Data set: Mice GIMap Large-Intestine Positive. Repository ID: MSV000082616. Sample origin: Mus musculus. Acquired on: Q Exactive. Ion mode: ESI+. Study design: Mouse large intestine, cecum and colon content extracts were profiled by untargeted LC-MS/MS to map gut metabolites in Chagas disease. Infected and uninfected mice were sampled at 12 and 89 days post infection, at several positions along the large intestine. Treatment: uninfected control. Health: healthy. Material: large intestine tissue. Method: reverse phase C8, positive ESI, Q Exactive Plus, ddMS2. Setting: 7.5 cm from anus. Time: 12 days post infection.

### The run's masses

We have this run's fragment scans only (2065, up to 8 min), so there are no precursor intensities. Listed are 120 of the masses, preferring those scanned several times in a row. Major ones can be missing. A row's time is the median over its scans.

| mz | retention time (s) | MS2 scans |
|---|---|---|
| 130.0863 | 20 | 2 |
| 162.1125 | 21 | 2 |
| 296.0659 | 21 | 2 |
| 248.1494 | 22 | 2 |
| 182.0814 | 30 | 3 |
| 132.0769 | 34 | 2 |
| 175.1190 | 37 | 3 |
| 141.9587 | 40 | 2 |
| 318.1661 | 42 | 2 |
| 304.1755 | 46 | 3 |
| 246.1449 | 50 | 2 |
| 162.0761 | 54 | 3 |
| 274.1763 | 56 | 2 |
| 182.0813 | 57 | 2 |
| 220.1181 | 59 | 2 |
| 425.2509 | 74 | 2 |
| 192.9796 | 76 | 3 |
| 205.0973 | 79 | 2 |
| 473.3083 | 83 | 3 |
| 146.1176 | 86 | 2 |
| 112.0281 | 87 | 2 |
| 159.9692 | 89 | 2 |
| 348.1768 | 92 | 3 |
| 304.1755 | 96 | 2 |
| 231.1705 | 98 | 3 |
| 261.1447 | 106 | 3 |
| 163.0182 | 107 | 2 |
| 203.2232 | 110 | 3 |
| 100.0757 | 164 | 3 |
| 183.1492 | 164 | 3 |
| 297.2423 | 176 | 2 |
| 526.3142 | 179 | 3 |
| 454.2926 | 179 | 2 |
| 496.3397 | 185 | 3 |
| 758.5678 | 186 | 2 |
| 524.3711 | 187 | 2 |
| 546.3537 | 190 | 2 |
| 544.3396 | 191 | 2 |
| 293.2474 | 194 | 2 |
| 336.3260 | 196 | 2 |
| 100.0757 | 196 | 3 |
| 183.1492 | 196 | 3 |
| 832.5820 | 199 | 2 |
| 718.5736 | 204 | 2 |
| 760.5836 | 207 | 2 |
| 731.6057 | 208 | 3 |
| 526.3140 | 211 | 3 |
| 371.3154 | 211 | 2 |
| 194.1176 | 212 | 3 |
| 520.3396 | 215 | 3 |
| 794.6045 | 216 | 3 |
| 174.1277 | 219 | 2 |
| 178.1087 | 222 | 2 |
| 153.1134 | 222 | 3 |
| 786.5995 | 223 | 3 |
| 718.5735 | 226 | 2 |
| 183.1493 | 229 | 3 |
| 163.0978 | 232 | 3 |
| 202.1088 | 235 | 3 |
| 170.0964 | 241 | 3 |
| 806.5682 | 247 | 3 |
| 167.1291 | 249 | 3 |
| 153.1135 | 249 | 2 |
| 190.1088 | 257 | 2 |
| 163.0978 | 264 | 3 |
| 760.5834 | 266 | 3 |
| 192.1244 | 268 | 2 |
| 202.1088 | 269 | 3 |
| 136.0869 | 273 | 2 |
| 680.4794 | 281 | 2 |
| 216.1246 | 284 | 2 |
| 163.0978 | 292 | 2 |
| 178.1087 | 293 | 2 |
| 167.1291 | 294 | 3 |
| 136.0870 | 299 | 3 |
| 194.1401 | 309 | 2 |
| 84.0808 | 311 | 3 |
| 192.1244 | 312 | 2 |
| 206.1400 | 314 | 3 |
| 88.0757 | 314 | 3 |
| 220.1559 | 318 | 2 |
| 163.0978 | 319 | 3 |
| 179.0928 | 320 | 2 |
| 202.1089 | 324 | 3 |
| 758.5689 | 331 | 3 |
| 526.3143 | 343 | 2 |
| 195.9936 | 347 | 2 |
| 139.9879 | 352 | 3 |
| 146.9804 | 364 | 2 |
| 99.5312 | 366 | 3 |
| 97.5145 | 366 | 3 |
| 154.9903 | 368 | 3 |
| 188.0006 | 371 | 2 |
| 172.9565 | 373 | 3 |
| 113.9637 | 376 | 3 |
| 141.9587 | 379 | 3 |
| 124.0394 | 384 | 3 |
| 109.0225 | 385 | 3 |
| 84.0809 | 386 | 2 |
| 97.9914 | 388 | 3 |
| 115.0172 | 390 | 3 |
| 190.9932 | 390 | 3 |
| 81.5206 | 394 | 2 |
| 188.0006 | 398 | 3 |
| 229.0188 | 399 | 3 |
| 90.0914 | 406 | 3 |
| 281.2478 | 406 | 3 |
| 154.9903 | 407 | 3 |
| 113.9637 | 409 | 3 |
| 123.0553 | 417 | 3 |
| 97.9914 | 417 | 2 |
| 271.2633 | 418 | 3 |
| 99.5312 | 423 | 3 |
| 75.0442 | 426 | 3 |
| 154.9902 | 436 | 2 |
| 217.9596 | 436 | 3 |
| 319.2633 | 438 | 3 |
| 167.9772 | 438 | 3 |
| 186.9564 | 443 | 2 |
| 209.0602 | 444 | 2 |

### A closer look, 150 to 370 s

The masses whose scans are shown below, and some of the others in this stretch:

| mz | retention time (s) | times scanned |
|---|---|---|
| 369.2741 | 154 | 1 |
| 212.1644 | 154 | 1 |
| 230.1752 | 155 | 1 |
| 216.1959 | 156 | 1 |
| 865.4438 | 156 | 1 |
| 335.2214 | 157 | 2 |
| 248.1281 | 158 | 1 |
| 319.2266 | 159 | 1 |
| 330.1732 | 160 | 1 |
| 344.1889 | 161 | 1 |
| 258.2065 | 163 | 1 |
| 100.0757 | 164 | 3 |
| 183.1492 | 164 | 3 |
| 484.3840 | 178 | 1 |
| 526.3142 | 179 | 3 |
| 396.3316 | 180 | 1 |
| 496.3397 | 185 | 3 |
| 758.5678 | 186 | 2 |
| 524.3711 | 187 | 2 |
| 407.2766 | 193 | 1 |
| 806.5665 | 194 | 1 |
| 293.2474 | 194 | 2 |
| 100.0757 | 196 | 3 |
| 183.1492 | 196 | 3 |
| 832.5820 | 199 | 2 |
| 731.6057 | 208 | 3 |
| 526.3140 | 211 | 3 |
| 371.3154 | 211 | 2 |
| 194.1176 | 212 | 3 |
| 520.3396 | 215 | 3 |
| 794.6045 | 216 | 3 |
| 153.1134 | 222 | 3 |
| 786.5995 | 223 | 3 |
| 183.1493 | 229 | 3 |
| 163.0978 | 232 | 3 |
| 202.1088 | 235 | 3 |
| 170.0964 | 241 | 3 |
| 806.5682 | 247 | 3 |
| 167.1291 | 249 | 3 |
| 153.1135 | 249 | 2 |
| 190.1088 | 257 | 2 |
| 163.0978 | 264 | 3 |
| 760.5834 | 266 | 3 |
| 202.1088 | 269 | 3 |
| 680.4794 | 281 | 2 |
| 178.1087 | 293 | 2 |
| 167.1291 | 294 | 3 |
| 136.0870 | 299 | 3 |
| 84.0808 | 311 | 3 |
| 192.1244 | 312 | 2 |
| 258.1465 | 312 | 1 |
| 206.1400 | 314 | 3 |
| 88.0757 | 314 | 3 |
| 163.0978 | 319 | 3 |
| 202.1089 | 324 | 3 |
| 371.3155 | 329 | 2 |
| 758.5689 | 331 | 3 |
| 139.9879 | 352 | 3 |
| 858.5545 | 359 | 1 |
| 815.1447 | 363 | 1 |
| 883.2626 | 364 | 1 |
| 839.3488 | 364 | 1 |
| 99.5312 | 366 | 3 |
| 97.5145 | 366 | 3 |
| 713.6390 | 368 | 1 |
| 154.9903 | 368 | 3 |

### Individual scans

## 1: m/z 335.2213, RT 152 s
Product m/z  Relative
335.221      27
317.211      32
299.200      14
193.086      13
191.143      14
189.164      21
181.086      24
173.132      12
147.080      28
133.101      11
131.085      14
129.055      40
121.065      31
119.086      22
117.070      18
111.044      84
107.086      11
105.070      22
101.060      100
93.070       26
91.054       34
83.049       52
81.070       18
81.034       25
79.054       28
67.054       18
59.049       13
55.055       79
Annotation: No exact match. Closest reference: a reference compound, CCC=CCC(O)C=CC1C(O)CC2OC(=CCCCC(=O)O)CC21 ([M+H]+ 351.2166), shifted by -15.9949 (-O). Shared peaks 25, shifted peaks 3. That gives C20H30O4 ([M+H]+). Likely change: one oxygen fewer (a deoxy form). The scaffold is a hypothesis.
Assigned peaks: 55.055: C4H7+; 67.054: C5H7+; 79.054: C6H7+; 81.070: C6H9+; 83.049: C5H7O+; 91.054: C7H7+; 93.070: C7H9+; 101.060: C5H9O2+; 105.070: C8H9+; 107.086: C8H11+; 111.044: C6H7O2+; 117.070: C9H9+; 119.086: C9H11+; 121.065: C8H9O+; 129.055: C6H9O3+; 131.085: C10H11+; 147.080: C10H11O+; 181.086: C10H13O3+; 299.200: C20H27O2+ loss of 2 H2O; 317.211: C20H29O3+ loss of H2O; 335.221: precursor

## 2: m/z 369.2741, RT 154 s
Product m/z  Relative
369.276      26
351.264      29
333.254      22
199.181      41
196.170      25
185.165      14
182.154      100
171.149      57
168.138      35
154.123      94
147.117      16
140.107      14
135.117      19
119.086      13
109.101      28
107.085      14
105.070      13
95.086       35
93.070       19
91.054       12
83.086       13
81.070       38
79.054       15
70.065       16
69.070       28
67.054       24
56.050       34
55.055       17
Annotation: Best formula C20H36N2O4 as [M+H]+; not identified further.
Assigned peaks: 55.055: C4H7+; 56.050: C3H6N+; 67.054: C5H7+; 69.070: C5H9+; 70.065: C4H8N+; 79.054: C6H7+; 81.070: C6H9+; 83.086: C6H11+; 91.054: C7H7+; 93.070: C7H9+; 95.086: C7H11+; 105.070: C8H9+; 107.085: C8H11+; 109.101: C8H13+; 119.086: C9H11+; 135.117: C10H15+; 140.107: C8H14NO+; 147.117: C11H15+; 154.123: C9H16NO+; 168.138: C10H18NO+; 171.149: C9H19N2O+; 182.154: C11H20NO+; 185.165: C10H21N2O+; 196.170: C12H22NO+; 199.181: C11H23N2O+; 333.254: C20H33N2O2+ loss of 2 H2O; 351.264: C20H35N2O3+ loss of H2O; 369.276: precursor

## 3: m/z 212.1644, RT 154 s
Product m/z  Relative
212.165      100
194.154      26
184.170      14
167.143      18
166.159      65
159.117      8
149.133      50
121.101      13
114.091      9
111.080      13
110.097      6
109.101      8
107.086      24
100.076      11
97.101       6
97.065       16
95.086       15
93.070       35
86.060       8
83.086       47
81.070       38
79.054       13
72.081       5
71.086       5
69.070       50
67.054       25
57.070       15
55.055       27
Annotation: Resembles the [M+H-H2O]+ spectrum of Dodecanedioic acid (O=C(O)CCCCCCCCCCC(=O)O, m/z 213.1485); the precursor differs by +HN -O. (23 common, 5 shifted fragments) Ion formula C12H22NO2+. Treat the relationship as a lead only.
Assigned peaks: 55.055: C4H7+; 57.070: C4H9+; 67.054: C5H7+; 69.070: C5H9+; 71.086: C5H11+; 79.054: C6H7+; 81.070: C6H9+; 83.086: C6H11+; 93.070: C7H9+; 95.086: C7H11+; 97.065: C6H9O+; 97.101: C7H13+; 107.086: C8H11+; 109.101: C8H13+; 110.097: C7H12N+; 111.080: C7H11O+; 114.091: C6H12NO+ loss of C6H10O; 121.101: C9H13+ loss of C3H9NO2; 149.133: C11H17+ loss of CH5NO2; 159.117: C12H15+ loss of 2 H2O + NH3; 166.159: C11H20N+ loss of CH2O2; 167.143: C11H19O+ loss of CH3NO; 212.165: precursor

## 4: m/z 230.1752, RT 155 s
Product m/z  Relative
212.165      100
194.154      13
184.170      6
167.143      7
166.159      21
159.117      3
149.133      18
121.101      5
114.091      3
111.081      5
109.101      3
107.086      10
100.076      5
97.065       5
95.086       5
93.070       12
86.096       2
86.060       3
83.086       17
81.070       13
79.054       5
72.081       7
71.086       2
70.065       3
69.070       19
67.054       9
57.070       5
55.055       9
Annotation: Likely formula C12H23NO3 ([M+H]+, ion C12H24NO3+). Confidence 0.96. Likely class: Fatty Acyls.
Assigned peaks: 55.055: C4H7+; 57.070: C4H9+; 67.054: C5H7+; 69.070: C5H9+; 72.081: C4H10N+; 79.054: C6H7+; 81.070: C6H9+; 83.086: C6H11+; 93.070: C7H9+; 95.086: C7H11+; 97.065: C6H9O+; 100.076: C5H10NO+; 107.086: C8H11+; 111.081: C7H11O+; 121.101: C9H13+; 149.133: C11H17+; 166.159: C11H20N+ loss of CH2O2 + H2O; 167.143: C11H19O+ loss of CH5NO2; 184.170: C11H22NO+ loss of CH2O2; 194.154: C12H20NO+ loss of 2 H2O; 212.165: C12H22NO2+ loss of H2O
Candidates for C12H23NO3 [M+H]+, with the chance of each: 12-amino-12-oxododecanoic acid, NC(=O)CCCCCCCCCCC(=O)O (in silico): 21%; something else: 79%

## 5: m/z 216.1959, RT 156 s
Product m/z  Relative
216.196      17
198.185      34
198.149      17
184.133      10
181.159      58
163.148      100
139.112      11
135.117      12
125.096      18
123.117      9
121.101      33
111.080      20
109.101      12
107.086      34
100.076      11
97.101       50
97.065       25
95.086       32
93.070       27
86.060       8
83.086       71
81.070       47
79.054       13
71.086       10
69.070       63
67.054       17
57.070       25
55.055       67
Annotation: Composition C12H26NO2+; not identified further. Confidence 1.00. Likely class: Fatty Acyls.
Assigned peaks: 55.055: C4H7+; 57.070: C4H9+; 67.054: C5H7+; 69.070: C5H9+; 71.086: C5H11+; 79.054: C6H7+; 81.070: C6H9+; 83.086: C6H11+; 86.060: C4H8NO+; 93.070: C7H9+; 95.086: C7H11+; 97.065: C6H9O+; 97.101: C7H13+; 100.076: C5H10NO+; 107.086: C8H11+; 109.101: C8H13+; 111.080: C7H11O+; 121.101: C9H13+; 123.117: C9H15+; 135.117: C10H15+; 139.112: C9H15O+; 163.148: C12H19+ loss of 2 H2O + NH3; 181.159: C12H21O+ loss of H2O + NH3; 198.185: C12H24NO+ loss of H2O; 216.196: precursor

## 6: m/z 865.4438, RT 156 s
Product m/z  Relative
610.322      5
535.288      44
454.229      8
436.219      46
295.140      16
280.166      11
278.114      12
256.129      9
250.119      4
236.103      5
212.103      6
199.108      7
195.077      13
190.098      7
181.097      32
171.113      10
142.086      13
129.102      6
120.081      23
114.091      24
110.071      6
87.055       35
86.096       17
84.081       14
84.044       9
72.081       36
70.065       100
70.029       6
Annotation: Small ions: 171.113 C8H15N2O2+, 142.086 C7H12NO2+, 129.102 C6H13N2O+, 120.081 C8H10N+, 114.091 C6H12NO+, 110.071 C5H8N3+, 87.055 C3H7N2O+, 86.096 C5H12N+, 84.081 C5H10N+, 84.044 C4H6NO+, 72.081 C4H10N+, 70.065 C4H8N+, 70.029 C3H4NO+. Possible markers: 120.081 (phenylalanine immonium), 86.096 (leucine or isoleucine immonium), 70.065 (proline immonium). No confident formula. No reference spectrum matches.

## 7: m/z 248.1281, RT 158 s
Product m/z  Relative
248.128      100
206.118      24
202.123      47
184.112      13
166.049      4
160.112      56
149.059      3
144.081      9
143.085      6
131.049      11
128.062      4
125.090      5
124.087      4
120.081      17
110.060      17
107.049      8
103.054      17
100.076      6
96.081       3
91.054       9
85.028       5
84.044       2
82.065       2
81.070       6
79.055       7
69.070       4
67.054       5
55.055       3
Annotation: Likely formula C14H17NO3 ([M+H]+, ion C14H18NO3+). Confidence 0.96. Likely class: Carboxylic acids and derivatives.
Assigned peaks: 55.055: C4H7+; 67.054: C5H7+; 69.070: C5H9+; 79.055: C6H7+; 81.070: C6H9+; 82.065: C5H8N+; 85.028: C4H5O2+; 91.054: C7H7+; 96.081: C6H10N+; 100.076: C5H10NO+; 103.054: C8H7+; 107.049: C7H7O+; 110.060: C6H8NO+; 120.081: C8H10N+; 131.049: C9H7O+; 143.085: C11H11+; 144.081: C10H10N+; 149.059: C9H9O2+ loss of C5H9NO; 160.112: C11H14N+ loss of C3H4O3; 166.049: C8H8NO3+ loss of C6H10; 184.112: C13H14N+ loss of CH2O2 + H2O; 202.123: C13H16NO+ loss of CH2O2; 206.118: C12H16NO2+ loss of C2H2O; 248.128: precursor
Candidates for C14H17NO3 [M+H]+, with the chance of each: 2-(4-oxopent-2-en-2-ylamino)-3-phenylpropanoic acid, CC(=O)C=C(C)NC(Cc1ccccc1)C(=O)O: 44%; something else: 56%

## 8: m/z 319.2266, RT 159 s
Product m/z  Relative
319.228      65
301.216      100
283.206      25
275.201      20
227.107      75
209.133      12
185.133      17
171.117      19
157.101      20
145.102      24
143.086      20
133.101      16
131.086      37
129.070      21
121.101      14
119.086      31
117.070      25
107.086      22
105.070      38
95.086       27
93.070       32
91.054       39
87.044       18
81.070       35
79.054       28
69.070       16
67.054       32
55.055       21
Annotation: Composition C20H31O3+; not identified further. Confidence 1.00.
Assigned peaks: 55.055: C4H7+; 67.054: C5H7+; 69.070: C5H9+; 79.054: C6H7+; 81.070: C6H9+; 87.044: C4H7O2+; 91.054: C7H7+; 93.070: C7H9+; 95.086: C7H11+; 105.070: C8H9+; 107.086: C8H11+; 117.070: C9H9+; 119.086: C9H11+; 121.101: C9H13+; 129.070: C10H9+; 131.086: C10H11+; 133.101: C10H13+; 143.086: C11H11+; 145.102: C11H13+; 157.101: C12H13+; 171.117: C13H15+; 185.133: C14H17+; 275.201: C18H27O2+ loss of C2H4O; 283.206: C20H27O+ loss of 2 H2O; 301.216: C20H29O2+ loss of H2O; 319.228: precursor

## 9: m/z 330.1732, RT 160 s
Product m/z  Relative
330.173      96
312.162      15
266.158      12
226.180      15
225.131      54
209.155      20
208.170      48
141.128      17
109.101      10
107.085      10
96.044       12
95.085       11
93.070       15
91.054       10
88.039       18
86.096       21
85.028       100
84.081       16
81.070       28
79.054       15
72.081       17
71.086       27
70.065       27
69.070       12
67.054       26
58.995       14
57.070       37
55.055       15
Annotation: Composition C16H28NO4S+; not identified further. Confidence 0.92.
Assigned peaks: 55.055: C4H7+; 57.070: C4H9+; 58.995: C2H3S+; 67.054: C5H7+; 69.070: C5H9+; 70.065: C4H8N+; 71.086: C5H11+; 72.081: C4H10N+; 79.054: C6H7+; 81.070: C6H9+; 84.081: C5H10N+; 85.028: C4H5O2+; 86.096: C5H12N+; 88.039: C3H6NO2+; 91.054: C7H7+; 93.070: C7H9+; 95.085: C7H11+; 96.044: C5H6NO+; 107.085: C8H11+; 109.101: C8H13+; 141.128: C9H17O+; 208.170: C13H22NO+; 209.155: C13H21O2+; 225.131: C13H21OS+; 226.180: C13H24NO2+; 266.158: C15H24NOS+ loss of CH2O2 + H2O; 312.162: C16H26NO3S+ loss of H2O; 330.173: precursor

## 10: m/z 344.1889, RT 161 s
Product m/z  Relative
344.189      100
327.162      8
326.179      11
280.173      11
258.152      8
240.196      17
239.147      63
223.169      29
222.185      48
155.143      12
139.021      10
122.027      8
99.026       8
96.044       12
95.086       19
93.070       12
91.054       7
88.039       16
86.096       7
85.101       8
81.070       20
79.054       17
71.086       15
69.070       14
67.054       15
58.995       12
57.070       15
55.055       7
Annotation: Tentative composition C17H30NO4S+. Confidence 0.69.
Assigned peaks: 55.055: C4H7+; 57.070: C4H9+; 58.995: C2H3S+; 67.054: C5H7+; 69.070: C5H9+; 71.086: C5H11+; 79.054: C6H7+; 81.070: C6H9+; 85.101: C6H13+; 86.096: C5H12N+; 88.039: C3H6NO2+; 91.054: C7H7+; 93.070: C7H9+; 95.086: C7H11+; 96.044: C5H6NO+; 99.026: C5H7S+; 122.027: C3H8NO2S+; 139.021: C7H7OS+; 155.143: C10H19O+; 222.185: C14H24NO+; 223.169: C14H23O2+; 239.147: C14H23OS+; 240.196: C14H26NO2+; 258.152: C13H24NO2S+ loss of C4H6O2; 280.173: C16H26NOS+ loss of CH2O2 + H2O; 326.179: C17H28NO3S+ loss of H2O; 327.162: C17H27O4S+ loss of NH3; 344.189: precursor

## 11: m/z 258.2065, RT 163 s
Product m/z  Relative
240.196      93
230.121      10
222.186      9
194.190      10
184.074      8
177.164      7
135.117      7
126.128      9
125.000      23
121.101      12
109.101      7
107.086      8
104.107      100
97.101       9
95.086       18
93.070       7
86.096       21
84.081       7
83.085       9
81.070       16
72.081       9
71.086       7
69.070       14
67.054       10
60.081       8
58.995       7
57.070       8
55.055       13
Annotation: Tentative composition C14H28NO3+. This ion alone may not settle the call. Confidence 0.88.
Assigned peaks: 55.055: C4H7+; 57.070: C4H9+; 67.054: C5H7+; 69.070: C5H9+; 71.086: C5H11+; 81.070: C6H9+; 83.085: C6H11+; 93.070: C7H9+; 95.086: C7H11+; 97.101: C7H13+; 107.086: C8H11+; 109.101: C8H13+; 121.101: C9H13+; 135.117: C10H15+; 177.164: C13H21+; 194.190: C13H24N+ loss of CH2O2 + H2O; 222.186: C14H24NO+ loss of 2 H2O; 240.196: C14H26NO2+ loss of H2O

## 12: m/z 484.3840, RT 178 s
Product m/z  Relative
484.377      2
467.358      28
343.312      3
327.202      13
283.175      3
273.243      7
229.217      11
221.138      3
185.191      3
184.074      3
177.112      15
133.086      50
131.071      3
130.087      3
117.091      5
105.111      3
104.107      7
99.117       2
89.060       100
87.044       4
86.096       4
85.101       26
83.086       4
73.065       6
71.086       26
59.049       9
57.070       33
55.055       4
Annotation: Tentatively CCCCCCCCCCOCCOCCOCCOCCOCCOCCOCCO or a related isomer (C24H50O8, [M+NH4]+). Confidence 0.66. Likely class: Organooxygen compounds.
Assigned peaks: 57.070: C4H9+; 59.049: C3H7O+; 71.086: C5H11+; 73.065: C4H9O+; 85.101: C6H13+; 87.044: C4H7O2+; 89.060: C4H9O2+; 117.091: C6H13O2+; 133.086: C6H13O3+; 177.112: C8H17O4+; 229.217: C14H29O2+; 327.202: C14H31O8+; 467.358: C24H51O8+ loss of NH3

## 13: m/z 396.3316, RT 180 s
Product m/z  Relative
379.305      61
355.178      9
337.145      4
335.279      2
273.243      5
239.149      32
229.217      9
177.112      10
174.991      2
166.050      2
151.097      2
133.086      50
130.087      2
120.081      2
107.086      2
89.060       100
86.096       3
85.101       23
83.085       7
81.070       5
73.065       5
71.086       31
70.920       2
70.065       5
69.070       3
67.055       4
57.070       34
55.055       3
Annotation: Tentatively 2-[2-[2-[2-(2-decoxyethoxy)ethoxy]ethoxy]ethoxy]ethanol, CCCCCCCCCCOCCOCCOCCOCCOCCO or a related isomer (C20H42O6, [M+NH4]+). Confidence 0.51.
Assigned peaks: 57.070: C4H9+; 67.055: C5H7+; 71.086: C5H11+; 73.065: C4H9O+; 81.070: C6H9+; 83.085: C6H11+; 85.101: C6H13+; 89.060: C4H9O2+; 133.086: C6H13O3+; 177.112: C8H17O4+; 239.149: C10H23O6+; 379.305: C20H43O6+ loss of NH3

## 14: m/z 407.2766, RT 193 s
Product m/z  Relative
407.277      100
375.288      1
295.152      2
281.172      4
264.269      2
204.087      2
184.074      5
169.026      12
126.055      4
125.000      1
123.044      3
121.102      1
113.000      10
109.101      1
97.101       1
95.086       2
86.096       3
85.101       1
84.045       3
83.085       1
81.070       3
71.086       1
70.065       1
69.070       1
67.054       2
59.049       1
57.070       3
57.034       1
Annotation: Small ions: 126.055 C6H8NO2+, 123.044 C7H7O2+, 121.102 C9H13+, 109.101 C8H13+, 97.101 C7H13+, 95.086 C7H11+, 86.096 C5H12N+, 84.045 C4H6NO+, 81.070 C6H9+, 71.086 C5H11+, 70.065 C4H8N+, 69.070 C5H9+, 67.054 C5H7+, 59.049 C3H7O+, 57.070 C4H9+, 57.034 C3H5O+. Possible markers: 84.045 (glutamate or glutamine fragment). No confident formula. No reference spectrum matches.

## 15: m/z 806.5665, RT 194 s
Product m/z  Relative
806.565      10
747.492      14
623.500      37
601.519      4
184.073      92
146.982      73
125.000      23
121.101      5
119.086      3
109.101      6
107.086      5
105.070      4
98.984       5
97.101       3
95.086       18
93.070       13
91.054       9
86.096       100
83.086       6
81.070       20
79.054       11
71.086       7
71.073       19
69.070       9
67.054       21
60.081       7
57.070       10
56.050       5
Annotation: Tentative composition C44H82NNaO8P+. Confidence 0.88. Likely class: Glycerophospholipids.
Assigned peaks: 56.050: C3H6N+; 57.070: C4H9+; 60.081: C3H10N+; 67.054: C5H7+; 69.070: C5H9+; 71.086: C5H11+; 79.054: C6H7+; 81.070: C6H9+; 83.086: C6H11+; 86.096: C5H12N+; 91.054: C7H7+; 93.070: C7H9+; 95.086: C7H11+; 105.070: C8H9+; 107.086: C8H11+; 109.101: C8H13+; 121.101: C9H13+; 146.982: C2H5NaO4P+; 747.492: C41H73NaO8P+ loss of C3H9N; 806.565: precursor

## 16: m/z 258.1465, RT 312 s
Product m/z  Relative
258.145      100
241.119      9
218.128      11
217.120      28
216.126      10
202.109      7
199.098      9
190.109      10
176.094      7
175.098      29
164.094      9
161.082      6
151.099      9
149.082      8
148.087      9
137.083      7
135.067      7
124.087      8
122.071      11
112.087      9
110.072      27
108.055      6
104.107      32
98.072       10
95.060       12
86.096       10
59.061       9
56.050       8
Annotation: Mass differences fit NH3 to 241.119. Small ions: 161.082 C8H9N4+, 149.082 C7H9N4+, 137.083 C6H9N4+, 124.087 C6H10N3+, 122.071 C6H8N3+, 112.087 C5H10N3+, 110.072 C5H8N3+, 108.055 C5H6N3+, 104.107 C5H14NO+, 98.072 C4H8N3+, 95.060 C5H7N2+, 86.096 C5H12N+, 59.061 C2H7N2+, 56.050 C3H6N+. Possible markers: 110.072 (histidine immonium), 104.107 (choline), 86.096 (leucine or isoleucine immonium). No confident formula. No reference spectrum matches.

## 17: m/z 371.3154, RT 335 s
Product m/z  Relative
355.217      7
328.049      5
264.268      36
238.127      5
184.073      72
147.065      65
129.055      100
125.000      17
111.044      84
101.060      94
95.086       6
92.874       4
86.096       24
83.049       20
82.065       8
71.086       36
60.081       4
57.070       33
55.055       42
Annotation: Small ions: 147.065 C6H11O4+, 129.055 C6H9O3+, 111.044 C6H7O2+, 101.060 C5H9O2+, 95.086 C7H11+, 86.096 C5H12N+, 83.049 C5H7O+, 82.065 C5H8N+, 71.086 C5H11+, 57.070 C4H9+, 55.055 C4H7+. No confident formula. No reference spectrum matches.

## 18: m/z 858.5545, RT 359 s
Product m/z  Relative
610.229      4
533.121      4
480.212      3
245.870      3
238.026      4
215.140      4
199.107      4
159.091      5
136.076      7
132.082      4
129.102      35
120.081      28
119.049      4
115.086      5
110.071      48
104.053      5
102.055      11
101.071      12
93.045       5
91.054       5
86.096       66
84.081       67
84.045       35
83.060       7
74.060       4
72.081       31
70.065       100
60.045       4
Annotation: Small ions: 136.076 C8H10NO+, 129.102 C6H13N2O+, 120.081 C8H10N+, 110.071 C5H8N3+, 102.055 C4H8NO2+, 101.071 C4H9N2O+, 91.054 C7H7+, 86.096 C5H12N+, 84.081 C5H10N+, 84.045 C4H6NO+, 83.060 C4H7N2+, 72.081 C4H10N+, 70.065 C4H8N+. Possible markers: 120.081 (phenylalanine immonium), 110.071 (histidine immonium), 86.096 (leucine or isoleucine immonium). No confident formula. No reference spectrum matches.

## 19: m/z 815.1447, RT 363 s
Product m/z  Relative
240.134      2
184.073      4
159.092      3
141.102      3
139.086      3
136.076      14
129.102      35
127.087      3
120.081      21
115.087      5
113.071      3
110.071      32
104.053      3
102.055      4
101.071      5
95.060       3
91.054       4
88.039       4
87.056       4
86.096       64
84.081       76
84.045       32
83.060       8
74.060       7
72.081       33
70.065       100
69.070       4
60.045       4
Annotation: Small ions: 136.076 C8H10NO+, 129.102 C6H13N2O+, 120.081 C8H10N+, 110.071 C5H8N3+, 86.096 C5H12N+, 84.081 C5H10N+, 84.045 C4H6NO+, 83.060 C4H7N2+, 74.060 C3H8NO+, 72.081 C4H10N+, 70.065 C4H8N+. Possible markers: 120.081 (phenylalanine immonium), 110.071 (histidine immonium), 84.081 (lysine or pipecolate immonium). No confident formula. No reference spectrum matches.

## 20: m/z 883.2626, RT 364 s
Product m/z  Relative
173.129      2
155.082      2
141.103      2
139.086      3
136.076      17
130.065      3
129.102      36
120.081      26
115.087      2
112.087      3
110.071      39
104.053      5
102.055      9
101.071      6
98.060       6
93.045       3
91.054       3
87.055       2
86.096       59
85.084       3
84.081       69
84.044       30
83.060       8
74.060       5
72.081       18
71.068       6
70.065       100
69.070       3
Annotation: Small ions: 136.076 C8H10NO+, 129.102 C6H13N2O+, 120.081 C8H10N+, 110.071 C5H8N3+, 102.055 C4H8NO2+, 101.071 C4H9N2O+, 98.060 C5H8NO+, 86.096 C5H12N+, 84.081 C5H10N+, 84.044 C4H6NO+, 83.060 C4H7N2+, 74.060 C3H8NO+, 72.081 C4H10N+, 70.065 C4H8N+. Possible markers: 136.076 (tyrosine immonium), 120.081 (phenylalanine immonium), 110.071 (histidine immonium). No confident formula. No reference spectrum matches.

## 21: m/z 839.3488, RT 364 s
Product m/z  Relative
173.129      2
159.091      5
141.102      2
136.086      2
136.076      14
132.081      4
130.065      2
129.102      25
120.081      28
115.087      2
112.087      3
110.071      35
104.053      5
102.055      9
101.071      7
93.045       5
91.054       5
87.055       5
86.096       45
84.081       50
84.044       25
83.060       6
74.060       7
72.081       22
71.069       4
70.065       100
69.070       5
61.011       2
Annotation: Small ions: 159.091 C10H11N2+, 136.076 C8H10NO+, 129.102 C6H13N2O+, 120.081 C8H10N+, 110.071 C5H8N3+, 102.055 C4H8NO2+, 101.071 C4H9N2O+, 91.054 C7H7+, 86.096 C5H12N+, 84.081 C5H10N+, 84.044 C4H6NO+, 83.060 C4H7N2+, 74.060 C3H8NO+, 72.081 C4H10N+, 70.065 C4H8N+. Possible markers: 120.081 (phenylalanine immonium), 110.071 (histidine immonium), 86.096 (leucine or isoleucine immonium). No confident formula. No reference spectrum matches.

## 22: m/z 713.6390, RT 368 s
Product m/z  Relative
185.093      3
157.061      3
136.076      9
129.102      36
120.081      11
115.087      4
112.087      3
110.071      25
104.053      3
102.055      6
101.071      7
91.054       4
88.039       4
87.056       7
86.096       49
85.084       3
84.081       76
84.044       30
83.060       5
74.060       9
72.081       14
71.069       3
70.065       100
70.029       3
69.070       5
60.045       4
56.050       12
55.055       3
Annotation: Small ions: 136.076 C8H10NO+, 129.102 C6H13N2O+, 120.081 C8H10N+, 110.071 C5H8N3+, 102.055 C4H8NO2+, 101.071 C4H9N2O+, 87.056 C3H7N2O+, 86.096 C5H12N+, 84.081 C5H10N+, 84.044 C4H6NO+, 83.060 C4H7N2+, 74.060 C3H8NO+, 72.081 C4H10N+, 70.065 C4H8N+, 69.070 C5H9+, 56.050 C3H6N+. Possible markers: 110.071 (histidine immonium), 86.096 (leucine or isoleucine immonium), 84.081 (lysine or pipecolate immonium). Tentative formulas, best first: C42H85N2O6+ 0.39. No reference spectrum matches.

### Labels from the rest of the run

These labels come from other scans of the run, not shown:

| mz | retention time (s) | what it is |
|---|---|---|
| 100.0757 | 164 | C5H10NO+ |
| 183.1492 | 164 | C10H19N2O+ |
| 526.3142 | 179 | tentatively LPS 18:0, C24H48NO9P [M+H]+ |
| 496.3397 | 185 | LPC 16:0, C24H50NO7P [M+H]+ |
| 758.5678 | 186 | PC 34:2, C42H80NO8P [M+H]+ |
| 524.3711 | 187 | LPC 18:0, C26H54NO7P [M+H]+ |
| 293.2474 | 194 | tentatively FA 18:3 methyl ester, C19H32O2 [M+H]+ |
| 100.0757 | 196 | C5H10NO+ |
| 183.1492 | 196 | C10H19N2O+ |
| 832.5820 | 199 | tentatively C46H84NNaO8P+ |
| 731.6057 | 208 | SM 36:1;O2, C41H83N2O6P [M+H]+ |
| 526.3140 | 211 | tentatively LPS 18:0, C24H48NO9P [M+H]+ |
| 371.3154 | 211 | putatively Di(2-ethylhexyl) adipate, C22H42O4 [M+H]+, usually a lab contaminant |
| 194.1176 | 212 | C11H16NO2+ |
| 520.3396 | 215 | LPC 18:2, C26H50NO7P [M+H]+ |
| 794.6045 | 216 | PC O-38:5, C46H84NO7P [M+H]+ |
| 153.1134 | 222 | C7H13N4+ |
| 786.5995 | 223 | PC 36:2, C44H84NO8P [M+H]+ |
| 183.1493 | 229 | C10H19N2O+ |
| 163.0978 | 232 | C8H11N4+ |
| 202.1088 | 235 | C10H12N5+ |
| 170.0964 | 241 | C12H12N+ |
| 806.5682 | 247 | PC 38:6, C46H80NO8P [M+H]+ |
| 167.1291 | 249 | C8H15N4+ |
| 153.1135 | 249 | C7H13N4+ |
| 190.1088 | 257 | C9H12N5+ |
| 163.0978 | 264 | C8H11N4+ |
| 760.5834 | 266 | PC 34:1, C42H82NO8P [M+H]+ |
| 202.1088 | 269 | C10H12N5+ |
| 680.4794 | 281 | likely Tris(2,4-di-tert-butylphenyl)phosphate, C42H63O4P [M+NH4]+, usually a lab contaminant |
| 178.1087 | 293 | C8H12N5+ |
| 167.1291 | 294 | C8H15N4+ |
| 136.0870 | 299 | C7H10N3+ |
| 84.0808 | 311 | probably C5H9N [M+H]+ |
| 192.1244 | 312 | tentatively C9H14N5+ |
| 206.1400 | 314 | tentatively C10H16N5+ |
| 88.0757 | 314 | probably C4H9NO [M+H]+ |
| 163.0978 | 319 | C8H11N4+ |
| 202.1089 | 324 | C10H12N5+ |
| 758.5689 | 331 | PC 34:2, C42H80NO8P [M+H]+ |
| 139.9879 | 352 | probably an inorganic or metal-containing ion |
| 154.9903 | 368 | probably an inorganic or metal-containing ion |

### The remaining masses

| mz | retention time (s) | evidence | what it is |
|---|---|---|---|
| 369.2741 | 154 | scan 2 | probably C20H36N2O4 [M+H]+ |
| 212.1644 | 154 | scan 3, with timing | probably [M+H-H2O]+ of the molecule that gives 230.1752 (C12H23NO3) |
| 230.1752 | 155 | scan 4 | probably C12H23NO3 [M+H]+ |
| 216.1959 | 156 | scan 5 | C12H26NO2+ |
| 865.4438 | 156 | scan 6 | not assigned |
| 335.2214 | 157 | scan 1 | probably C20H30O4 [M+H]+ |
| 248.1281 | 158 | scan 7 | probably C14H17NO3 [M+H]+ |
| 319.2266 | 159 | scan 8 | C20H31O3+ |
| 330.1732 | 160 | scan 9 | C16H28NO4S+ |
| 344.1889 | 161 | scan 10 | tentatively C17H30NO4S+ |
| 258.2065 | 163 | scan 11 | tentatively C14H28NO3+ |
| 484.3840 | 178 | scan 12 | tentatively CCCCCCCCCCOCCOCCOCCOCCOCCOCCOCCO or an isomer, C24H50O8 [M+NH4]+, usually a lab contaminant |
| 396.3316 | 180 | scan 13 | tentatively 2-[2-[2-[2-(2-decoxyethoxy)ethoxy]ethoxy]ethoxy]ethanol or an isomer, C20H42O6 [M+NH4]+, usually a lab contaminant |
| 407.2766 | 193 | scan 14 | not assigned |
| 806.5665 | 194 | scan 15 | tentatively C44H82NNaO8P+ |
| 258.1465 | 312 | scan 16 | not assigned |
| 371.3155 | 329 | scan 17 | not assigned |
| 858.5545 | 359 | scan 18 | not assigned |
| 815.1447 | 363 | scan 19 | not assigned |
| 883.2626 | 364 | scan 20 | not assigned |
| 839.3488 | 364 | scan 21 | not assigned |
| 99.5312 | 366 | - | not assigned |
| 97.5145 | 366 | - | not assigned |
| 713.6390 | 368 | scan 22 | not assigned |

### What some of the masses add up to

- At 155 s, 2 masses probably come from one molecule, C12H23NO3: 230.1752 [M+H]+ and 212.1644 [M+H-H2O]+.